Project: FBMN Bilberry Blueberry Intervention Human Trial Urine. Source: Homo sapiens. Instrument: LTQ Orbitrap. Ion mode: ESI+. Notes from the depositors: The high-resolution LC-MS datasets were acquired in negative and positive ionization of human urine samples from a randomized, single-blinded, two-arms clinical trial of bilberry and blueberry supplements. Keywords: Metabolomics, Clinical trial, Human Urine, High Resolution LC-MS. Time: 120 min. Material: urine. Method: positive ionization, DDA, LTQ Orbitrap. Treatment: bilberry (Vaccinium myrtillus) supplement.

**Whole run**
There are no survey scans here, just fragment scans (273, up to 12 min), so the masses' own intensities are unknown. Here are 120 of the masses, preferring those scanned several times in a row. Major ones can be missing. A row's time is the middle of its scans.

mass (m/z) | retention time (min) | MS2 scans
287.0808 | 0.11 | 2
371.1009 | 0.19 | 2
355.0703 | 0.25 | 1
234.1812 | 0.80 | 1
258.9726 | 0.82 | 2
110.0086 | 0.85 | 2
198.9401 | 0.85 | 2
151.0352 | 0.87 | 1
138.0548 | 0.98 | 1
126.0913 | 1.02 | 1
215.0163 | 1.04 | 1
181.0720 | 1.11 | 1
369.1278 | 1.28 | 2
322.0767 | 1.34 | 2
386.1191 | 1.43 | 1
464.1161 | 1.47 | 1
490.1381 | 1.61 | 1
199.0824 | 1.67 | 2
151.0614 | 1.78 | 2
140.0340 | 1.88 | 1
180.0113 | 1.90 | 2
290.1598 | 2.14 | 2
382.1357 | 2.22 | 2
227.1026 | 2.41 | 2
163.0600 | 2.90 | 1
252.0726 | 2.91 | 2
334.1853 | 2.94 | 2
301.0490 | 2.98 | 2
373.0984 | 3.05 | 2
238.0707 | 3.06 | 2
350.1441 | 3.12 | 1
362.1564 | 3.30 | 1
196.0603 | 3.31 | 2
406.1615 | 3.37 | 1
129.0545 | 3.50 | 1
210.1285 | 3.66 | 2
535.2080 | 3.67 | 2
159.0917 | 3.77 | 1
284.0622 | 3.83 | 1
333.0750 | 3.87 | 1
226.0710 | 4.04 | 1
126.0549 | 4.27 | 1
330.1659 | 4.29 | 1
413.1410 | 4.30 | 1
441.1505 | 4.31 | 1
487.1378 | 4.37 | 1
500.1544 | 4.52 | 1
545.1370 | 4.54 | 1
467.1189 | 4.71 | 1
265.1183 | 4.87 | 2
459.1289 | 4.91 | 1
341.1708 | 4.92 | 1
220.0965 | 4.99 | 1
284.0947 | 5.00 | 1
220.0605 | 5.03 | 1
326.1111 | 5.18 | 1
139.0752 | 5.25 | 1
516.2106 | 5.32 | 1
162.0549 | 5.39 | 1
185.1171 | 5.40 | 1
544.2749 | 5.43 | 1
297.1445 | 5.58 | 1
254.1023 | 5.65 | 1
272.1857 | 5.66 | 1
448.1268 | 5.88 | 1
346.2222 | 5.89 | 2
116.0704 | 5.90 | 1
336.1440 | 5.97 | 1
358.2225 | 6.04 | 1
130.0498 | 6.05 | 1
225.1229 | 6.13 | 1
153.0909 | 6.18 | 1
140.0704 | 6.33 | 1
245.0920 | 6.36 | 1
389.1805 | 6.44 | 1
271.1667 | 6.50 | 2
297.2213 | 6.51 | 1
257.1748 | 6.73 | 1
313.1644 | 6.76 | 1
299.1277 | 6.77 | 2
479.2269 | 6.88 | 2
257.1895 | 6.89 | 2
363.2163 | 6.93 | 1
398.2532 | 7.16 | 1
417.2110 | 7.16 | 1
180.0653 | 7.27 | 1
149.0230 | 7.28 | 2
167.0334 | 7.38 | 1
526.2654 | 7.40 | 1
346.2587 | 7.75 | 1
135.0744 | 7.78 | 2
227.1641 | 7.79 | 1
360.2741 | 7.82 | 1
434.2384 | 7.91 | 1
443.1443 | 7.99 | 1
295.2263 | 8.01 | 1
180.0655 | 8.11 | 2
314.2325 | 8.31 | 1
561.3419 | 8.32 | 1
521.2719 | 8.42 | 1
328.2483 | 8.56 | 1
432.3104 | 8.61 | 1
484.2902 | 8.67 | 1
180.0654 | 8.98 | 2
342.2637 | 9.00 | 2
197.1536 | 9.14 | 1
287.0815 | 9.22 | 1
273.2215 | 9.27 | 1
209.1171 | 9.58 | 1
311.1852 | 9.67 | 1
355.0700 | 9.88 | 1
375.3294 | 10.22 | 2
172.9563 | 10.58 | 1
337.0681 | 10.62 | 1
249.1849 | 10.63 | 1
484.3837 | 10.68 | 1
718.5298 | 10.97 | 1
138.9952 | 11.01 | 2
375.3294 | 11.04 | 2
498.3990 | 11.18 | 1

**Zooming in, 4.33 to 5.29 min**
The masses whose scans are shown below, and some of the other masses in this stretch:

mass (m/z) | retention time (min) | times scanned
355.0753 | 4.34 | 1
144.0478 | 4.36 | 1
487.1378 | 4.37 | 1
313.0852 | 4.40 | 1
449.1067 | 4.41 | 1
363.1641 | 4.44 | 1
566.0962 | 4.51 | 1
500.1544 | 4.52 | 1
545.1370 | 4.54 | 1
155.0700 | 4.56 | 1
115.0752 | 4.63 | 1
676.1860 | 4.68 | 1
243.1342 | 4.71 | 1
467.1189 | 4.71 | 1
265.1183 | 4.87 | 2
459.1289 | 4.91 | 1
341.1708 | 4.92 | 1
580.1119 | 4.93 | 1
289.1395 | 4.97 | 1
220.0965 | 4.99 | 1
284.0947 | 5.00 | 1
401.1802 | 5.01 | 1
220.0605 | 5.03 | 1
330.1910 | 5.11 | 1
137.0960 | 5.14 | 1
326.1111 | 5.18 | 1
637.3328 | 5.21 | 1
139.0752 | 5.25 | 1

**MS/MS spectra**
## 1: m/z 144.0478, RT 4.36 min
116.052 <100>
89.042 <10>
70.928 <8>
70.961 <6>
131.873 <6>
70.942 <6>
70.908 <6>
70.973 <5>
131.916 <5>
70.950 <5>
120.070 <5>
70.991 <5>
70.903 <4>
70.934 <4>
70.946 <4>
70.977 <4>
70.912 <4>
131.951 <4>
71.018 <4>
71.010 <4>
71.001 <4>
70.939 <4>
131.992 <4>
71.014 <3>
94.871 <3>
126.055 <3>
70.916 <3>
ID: Ion formula probably C6H10NOS+. Estimated probability 0.89.
Annotated peaks:
- 89.042 C4H9S+ loss of C2HNO
- 116.052 C5H10NS+ loss of CO

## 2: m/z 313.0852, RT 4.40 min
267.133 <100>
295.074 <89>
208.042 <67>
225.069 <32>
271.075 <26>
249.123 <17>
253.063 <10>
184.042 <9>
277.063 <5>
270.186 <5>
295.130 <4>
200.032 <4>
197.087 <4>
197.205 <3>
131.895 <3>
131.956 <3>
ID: Precursor loses H2O to 295.074, C2H2O to 271.075. No confident formula. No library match.

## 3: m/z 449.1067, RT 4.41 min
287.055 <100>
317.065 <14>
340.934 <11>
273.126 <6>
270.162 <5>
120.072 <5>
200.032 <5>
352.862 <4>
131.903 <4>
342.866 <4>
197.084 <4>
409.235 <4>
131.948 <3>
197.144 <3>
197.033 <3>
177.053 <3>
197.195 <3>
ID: Ion formula probably C21H21O11+. Estimated probability 0.85. Class: Flavonoids.
Annotated peaks:
- 287.055 C15H11O6+
- 317.065 C16H13O7+

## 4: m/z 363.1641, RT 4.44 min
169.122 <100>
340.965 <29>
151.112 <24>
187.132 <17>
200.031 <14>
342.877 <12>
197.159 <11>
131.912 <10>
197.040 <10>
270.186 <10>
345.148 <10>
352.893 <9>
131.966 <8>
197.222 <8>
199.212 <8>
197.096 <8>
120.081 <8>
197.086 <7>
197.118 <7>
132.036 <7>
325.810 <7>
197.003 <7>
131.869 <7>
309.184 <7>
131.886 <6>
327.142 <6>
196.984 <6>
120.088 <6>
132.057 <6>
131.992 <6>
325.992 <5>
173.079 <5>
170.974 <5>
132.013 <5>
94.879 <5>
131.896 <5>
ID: Ion C16H27O9+, likely [M+H]+ of C16H26O9; structure open. Estimated probability 0.74.
Annotated peaks:
- 151.112 C10H15O+
- 169.122 C10H17O2+
- 187.132 C10H19O3+
- 197.096 C14H13O+

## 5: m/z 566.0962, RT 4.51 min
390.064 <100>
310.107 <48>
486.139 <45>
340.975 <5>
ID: Precursor loses SO3 to 486.139, C6H8O6 to 390.064. No confident formula. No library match.

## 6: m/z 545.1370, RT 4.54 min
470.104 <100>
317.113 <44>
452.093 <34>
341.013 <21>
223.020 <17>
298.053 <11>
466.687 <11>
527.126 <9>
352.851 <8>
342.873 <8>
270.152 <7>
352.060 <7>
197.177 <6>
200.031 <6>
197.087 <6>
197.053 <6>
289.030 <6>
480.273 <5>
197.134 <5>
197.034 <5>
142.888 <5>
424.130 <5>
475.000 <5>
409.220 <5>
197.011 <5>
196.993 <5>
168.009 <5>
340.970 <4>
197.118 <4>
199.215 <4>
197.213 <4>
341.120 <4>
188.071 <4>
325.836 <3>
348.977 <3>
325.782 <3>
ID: Ion C21H29N4O9S2+, likely [M+H]+ of C21H28N4O9S2; structure open. Estimated probability 0.81. Class: Carboxylic acids and derivatives. A better scan would help confirm this.
Chance of each structure for C21H28N4O9S2 [M+H]+:
- NC(CSSCC(NC(=O)CCC(NC(=O)Cc1ccccc1)C(=O)O)C(=O)NCC(=O)O)C(=O)O (in silico): 0.14
- something else: 0.86
Annotated peaks:
- 197.011 C5H9O6S+
- 197.053 C4H13N4OS2+
- 197.087 C4H13N4O5+
- 197.118 C11H17O3+
- 270.152 C14H24NO2S+
- 452.093 C19H22N3O6S2+ loss of C2H7NO3
- 470.104 C19H24N3O7S2+ loss of C2H5NO2
- 527.126 C21H27N4O8S2+ loss of H2O

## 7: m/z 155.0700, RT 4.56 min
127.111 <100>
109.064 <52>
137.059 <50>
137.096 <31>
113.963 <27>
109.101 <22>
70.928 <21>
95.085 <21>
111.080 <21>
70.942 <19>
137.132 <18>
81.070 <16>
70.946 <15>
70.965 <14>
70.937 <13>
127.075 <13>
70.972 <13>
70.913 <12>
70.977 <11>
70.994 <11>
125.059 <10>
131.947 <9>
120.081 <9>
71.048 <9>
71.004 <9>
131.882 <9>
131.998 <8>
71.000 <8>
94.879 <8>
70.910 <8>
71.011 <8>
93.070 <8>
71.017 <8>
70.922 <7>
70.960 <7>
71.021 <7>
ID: The ion is C8H11O3+. Much of the strong signal is not assigned to this ion.

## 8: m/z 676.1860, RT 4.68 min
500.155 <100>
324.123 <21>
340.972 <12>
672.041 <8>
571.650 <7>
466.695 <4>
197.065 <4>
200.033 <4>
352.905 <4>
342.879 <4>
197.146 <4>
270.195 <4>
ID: Ion formula probably C31H34NO16+. Estimated probability 0.57.
Annotated peaks:
- 324.123 C19H18NO4+
- 500.155 C25H26NO10+

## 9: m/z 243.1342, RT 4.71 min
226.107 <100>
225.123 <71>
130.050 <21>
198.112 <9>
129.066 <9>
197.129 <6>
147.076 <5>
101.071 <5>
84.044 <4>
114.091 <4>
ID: Ion C11H19N2O4+, likely [M+H]+ of C11H18N2O4; structure open. Estimated probability 0.87. Class: Carboxylic acids and derivatives.
Annotated peaks:
- 101.071 C4H9N2O+
- 129.066 C5H9N2O2+
- 130.050 C5H8NO3+
- 147.076 C5H11N2O3+ loss of C6H8O
- 198.112 C10H16NO3+ loss of CH3NO
- 225.123 C11H17N2O3+ loss of H2O
- 226.107 C11H16NO4+ loss of NH3

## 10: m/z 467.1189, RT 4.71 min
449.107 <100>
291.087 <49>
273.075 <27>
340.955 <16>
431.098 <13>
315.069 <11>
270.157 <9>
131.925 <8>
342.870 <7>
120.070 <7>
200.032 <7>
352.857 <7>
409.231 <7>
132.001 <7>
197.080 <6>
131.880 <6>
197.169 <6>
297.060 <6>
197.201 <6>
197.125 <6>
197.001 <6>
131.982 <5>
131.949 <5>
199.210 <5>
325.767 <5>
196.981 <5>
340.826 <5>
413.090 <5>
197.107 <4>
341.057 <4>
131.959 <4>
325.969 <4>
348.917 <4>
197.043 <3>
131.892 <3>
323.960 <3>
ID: Ion formula probably C21H23O12+. Estimated probability 0.87.
Annotated peaks:
- 197.080 C10H13O4+
- 273.075 C15H13O5+
- 291.087 C15H15O6+
- 297.060 C13H13O8+
- 449.107 C21H21O11+ loss of H2O

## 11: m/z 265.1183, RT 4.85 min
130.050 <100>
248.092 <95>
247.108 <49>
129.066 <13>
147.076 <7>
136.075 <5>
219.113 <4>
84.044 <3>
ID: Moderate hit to Phenylacetylglutamine, C(C(=O)NC(CCC(N)=O)C(=O)O)c1ccccc1; C13H16N2O4 as [M+H]+. The formula is firmer than the structure. (Carboxylic acids and derivatives).
Annotated peaks:
- 84.044 C4H6NO+
- 129.066 C5H9N2O2+
- 130.050 C5H8NO3+
- 136.075 C8H10NO+
- 147.076 C5H11N2O3+
- 247.108 C13H15N2O3+ loss of H2O
- 248.092 C13H14NO4+ loss of NH3

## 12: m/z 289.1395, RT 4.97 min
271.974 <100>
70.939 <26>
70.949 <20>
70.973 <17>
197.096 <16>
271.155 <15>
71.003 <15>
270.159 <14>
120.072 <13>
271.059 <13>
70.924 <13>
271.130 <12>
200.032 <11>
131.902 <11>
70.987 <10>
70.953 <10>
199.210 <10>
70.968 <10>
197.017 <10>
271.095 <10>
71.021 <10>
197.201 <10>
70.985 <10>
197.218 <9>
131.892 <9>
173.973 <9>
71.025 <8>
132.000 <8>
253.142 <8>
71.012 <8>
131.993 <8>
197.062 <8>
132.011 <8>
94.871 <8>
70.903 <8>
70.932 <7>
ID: The ion is C12H21N2O6+. A better scan would help confirm this. Much of the strong signal is not assigned to this ion.

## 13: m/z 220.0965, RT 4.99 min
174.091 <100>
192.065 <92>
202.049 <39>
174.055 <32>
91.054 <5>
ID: The ion is C12H14NO3+. Estimated probability 1.00.
Annotated peaks:
- 91.054 C7H7+
- 174.055 C10H8NO2+ loss of C2H6O
- 174.091 C11H12NO+ loss of CH2O2
- 192.065 C10H10NO3+ loss of C2H4

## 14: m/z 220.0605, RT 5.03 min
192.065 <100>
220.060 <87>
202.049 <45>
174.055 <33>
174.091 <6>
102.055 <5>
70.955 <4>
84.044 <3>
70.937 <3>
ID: Ion C11H10NO4+, likely [M+H]+ of C11H9NO4; structure open. Estimated probability 0.91.
Chance of each structure for C11H9NO4 [M+H]+:
- 4-hydroxy-8-methoxyquinoline-2-carboxylic acid, COc1cccc2c(O)cc(C(=O)O)nc12: 0.35
- 6-Methoxykynurenic acid, COc1ccc2[nH]c(C(=O)O)cc(=O)c2c1: 0.06
- 7-Methoxy-4-oxo-1,4-dihydroquinoline-2-carboxylic acid, COc1ccc2c(=O)cc(C(=O)O)[nH]c2c1: 0.05
- COc1cc(C(=O)O)nc2c(O)cccc12: 0.03
- something else: 0.51
Annotated peaks:
- 174.055 C10H8NO2+ loss of CH2O2
- 192.065 C10H10NO3+ loss of CO
- 202.049 C11H8NO3+ loss of H2O
- 220.060 precursor

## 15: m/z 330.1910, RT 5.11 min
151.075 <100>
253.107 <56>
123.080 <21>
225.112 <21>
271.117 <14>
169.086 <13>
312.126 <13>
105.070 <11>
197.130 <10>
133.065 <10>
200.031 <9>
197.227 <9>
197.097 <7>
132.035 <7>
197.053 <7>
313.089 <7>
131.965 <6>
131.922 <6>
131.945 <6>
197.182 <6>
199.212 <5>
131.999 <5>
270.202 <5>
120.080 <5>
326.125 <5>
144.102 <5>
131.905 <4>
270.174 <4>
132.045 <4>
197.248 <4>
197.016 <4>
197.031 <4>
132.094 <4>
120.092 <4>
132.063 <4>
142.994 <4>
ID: The ion is C16H28NO6+. Estimated probability 1.00. Class: Fatty Acyls.
Annotated peaks:
- 105.070 C8H9+
- 120.080 C8H10N+
- 123.080 C8H11O+
- 133.065 C9H9O+
- 144.102 C7H14NO2+
- 151.075 C9H11O2+
- 169.086 C9H13O3+
- 225.112 C12H17O4+
- 253.107 C13H17O5+
- 271.117 C13H19O6+ loss of C3H9N

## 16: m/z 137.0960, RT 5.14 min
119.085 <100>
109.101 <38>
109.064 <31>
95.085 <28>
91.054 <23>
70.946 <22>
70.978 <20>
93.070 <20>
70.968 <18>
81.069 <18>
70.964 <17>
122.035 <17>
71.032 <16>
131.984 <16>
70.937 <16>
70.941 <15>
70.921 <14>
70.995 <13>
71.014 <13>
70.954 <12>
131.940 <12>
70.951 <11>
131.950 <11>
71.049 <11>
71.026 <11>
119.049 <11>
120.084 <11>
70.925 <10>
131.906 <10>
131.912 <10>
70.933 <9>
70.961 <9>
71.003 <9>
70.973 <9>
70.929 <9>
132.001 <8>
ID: The ion is C9H13O+. Much of the strong signal is not assigned to this ion.

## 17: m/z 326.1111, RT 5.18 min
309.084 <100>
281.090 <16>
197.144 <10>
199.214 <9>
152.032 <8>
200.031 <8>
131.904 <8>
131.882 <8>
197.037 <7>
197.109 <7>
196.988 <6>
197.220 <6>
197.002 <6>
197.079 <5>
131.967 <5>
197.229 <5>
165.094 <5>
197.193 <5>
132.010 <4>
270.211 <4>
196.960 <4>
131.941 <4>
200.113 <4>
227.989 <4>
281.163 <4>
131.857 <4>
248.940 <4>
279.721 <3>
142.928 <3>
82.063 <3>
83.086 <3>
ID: Ion C15H17N3NaO4+, likely [M+Na]+ of C15H17N3O4; structure open. Estimated probability 0.91. Class: Carboxylic acids and derivatives. This ion alone may not settle the call.
Annotated peaks:
- 152.032 C5H7NNaO3+
- 281.090 C14H14N2NaO3+ loss of CH3NO
- 309.084 C15H14N2NaO4+ loss of NH3

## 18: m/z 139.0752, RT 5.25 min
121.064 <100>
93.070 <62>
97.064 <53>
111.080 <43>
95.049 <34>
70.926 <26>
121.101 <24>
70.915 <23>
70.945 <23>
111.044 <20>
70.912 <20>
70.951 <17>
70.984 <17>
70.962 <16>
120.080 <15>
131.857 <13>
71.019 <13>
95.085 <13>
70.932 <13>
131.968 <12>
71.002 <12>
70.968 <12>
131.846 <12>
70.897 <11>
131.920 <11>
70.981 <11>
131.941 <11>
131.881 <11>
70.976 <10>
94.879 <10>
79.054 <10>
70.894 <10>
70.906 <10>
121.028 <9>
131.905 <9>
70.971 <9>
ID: Precursor loses H2O to 121.064, CO to 111.080, C2H2O to 97.064, CH2O2 to 93.070. Ranked ion formulas (unconfirmed): C8H11O2+, score 0.89. The first would be C8H10O2 as [M+H]+. If C8H11O2+: fragments: 121.064 C8H9O+, 111.080 C7H11O+, 111.044 C6H7O2+, 97.064 C6H9O+, 95.085 C7H11+, 95.049 C6H7O+, 93.070 C7H9+, 79.054 C6H7+. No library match.

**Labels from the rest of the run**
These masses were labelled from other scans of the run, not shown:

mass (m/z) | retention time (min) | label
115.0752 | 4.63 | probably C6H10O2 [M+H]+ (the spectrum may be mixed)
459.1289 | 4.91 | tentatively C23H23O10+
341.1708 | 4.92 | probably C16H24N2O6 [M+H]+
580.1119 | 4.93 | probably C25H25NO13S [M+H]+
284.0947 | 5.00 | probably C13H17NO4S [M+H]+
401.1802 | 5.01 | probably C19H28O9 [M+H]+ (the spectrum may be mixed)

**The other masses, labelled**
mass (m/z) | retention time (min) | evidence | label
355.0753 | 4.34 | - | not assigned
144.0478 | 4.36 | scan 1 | tentatively C6H10NOS+
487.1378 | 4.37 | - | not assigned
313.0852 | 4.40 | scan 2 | not assigned
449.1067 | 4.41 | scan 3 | tentatively C21H21O11+
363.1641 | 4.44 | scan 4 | probably C16H26O9 [M+H]+
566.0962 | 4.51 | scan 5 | not assigned
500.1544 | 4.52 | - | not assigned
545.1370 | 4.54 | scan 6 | probably C21H28N4O9S2 [M+H]+
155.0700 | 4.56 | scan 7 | probably C8H11O3+ (the spectrum may be mixed)
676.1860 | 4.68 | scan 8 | tentatively C31H34NO16+
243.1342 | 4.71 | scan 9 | probably C11H18N2O4 [M+H]+
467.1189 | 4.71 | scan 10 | tentatively C21H23O12+
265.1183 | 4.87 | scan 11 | tentatively Phenylacetylglutamine or an isomer, C13H16N2O4 [M+H]+
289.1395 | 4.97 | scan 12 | probably C12H21N2O6+ (the spectrum may be mixed)
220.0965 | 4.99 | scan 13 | C12H14NO3+
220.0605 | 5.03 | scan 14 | probably C11H9NO4 [M+H]+
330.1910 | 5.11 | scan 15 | C16H28NO6+
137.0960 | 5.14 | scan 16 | probably C9H13O+ (the spectrum may be mixed)
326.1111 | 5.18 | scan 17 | probably C15H17N3O4 [M+Na]+
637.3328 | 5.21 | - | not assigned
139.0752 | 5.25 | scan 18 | not assigned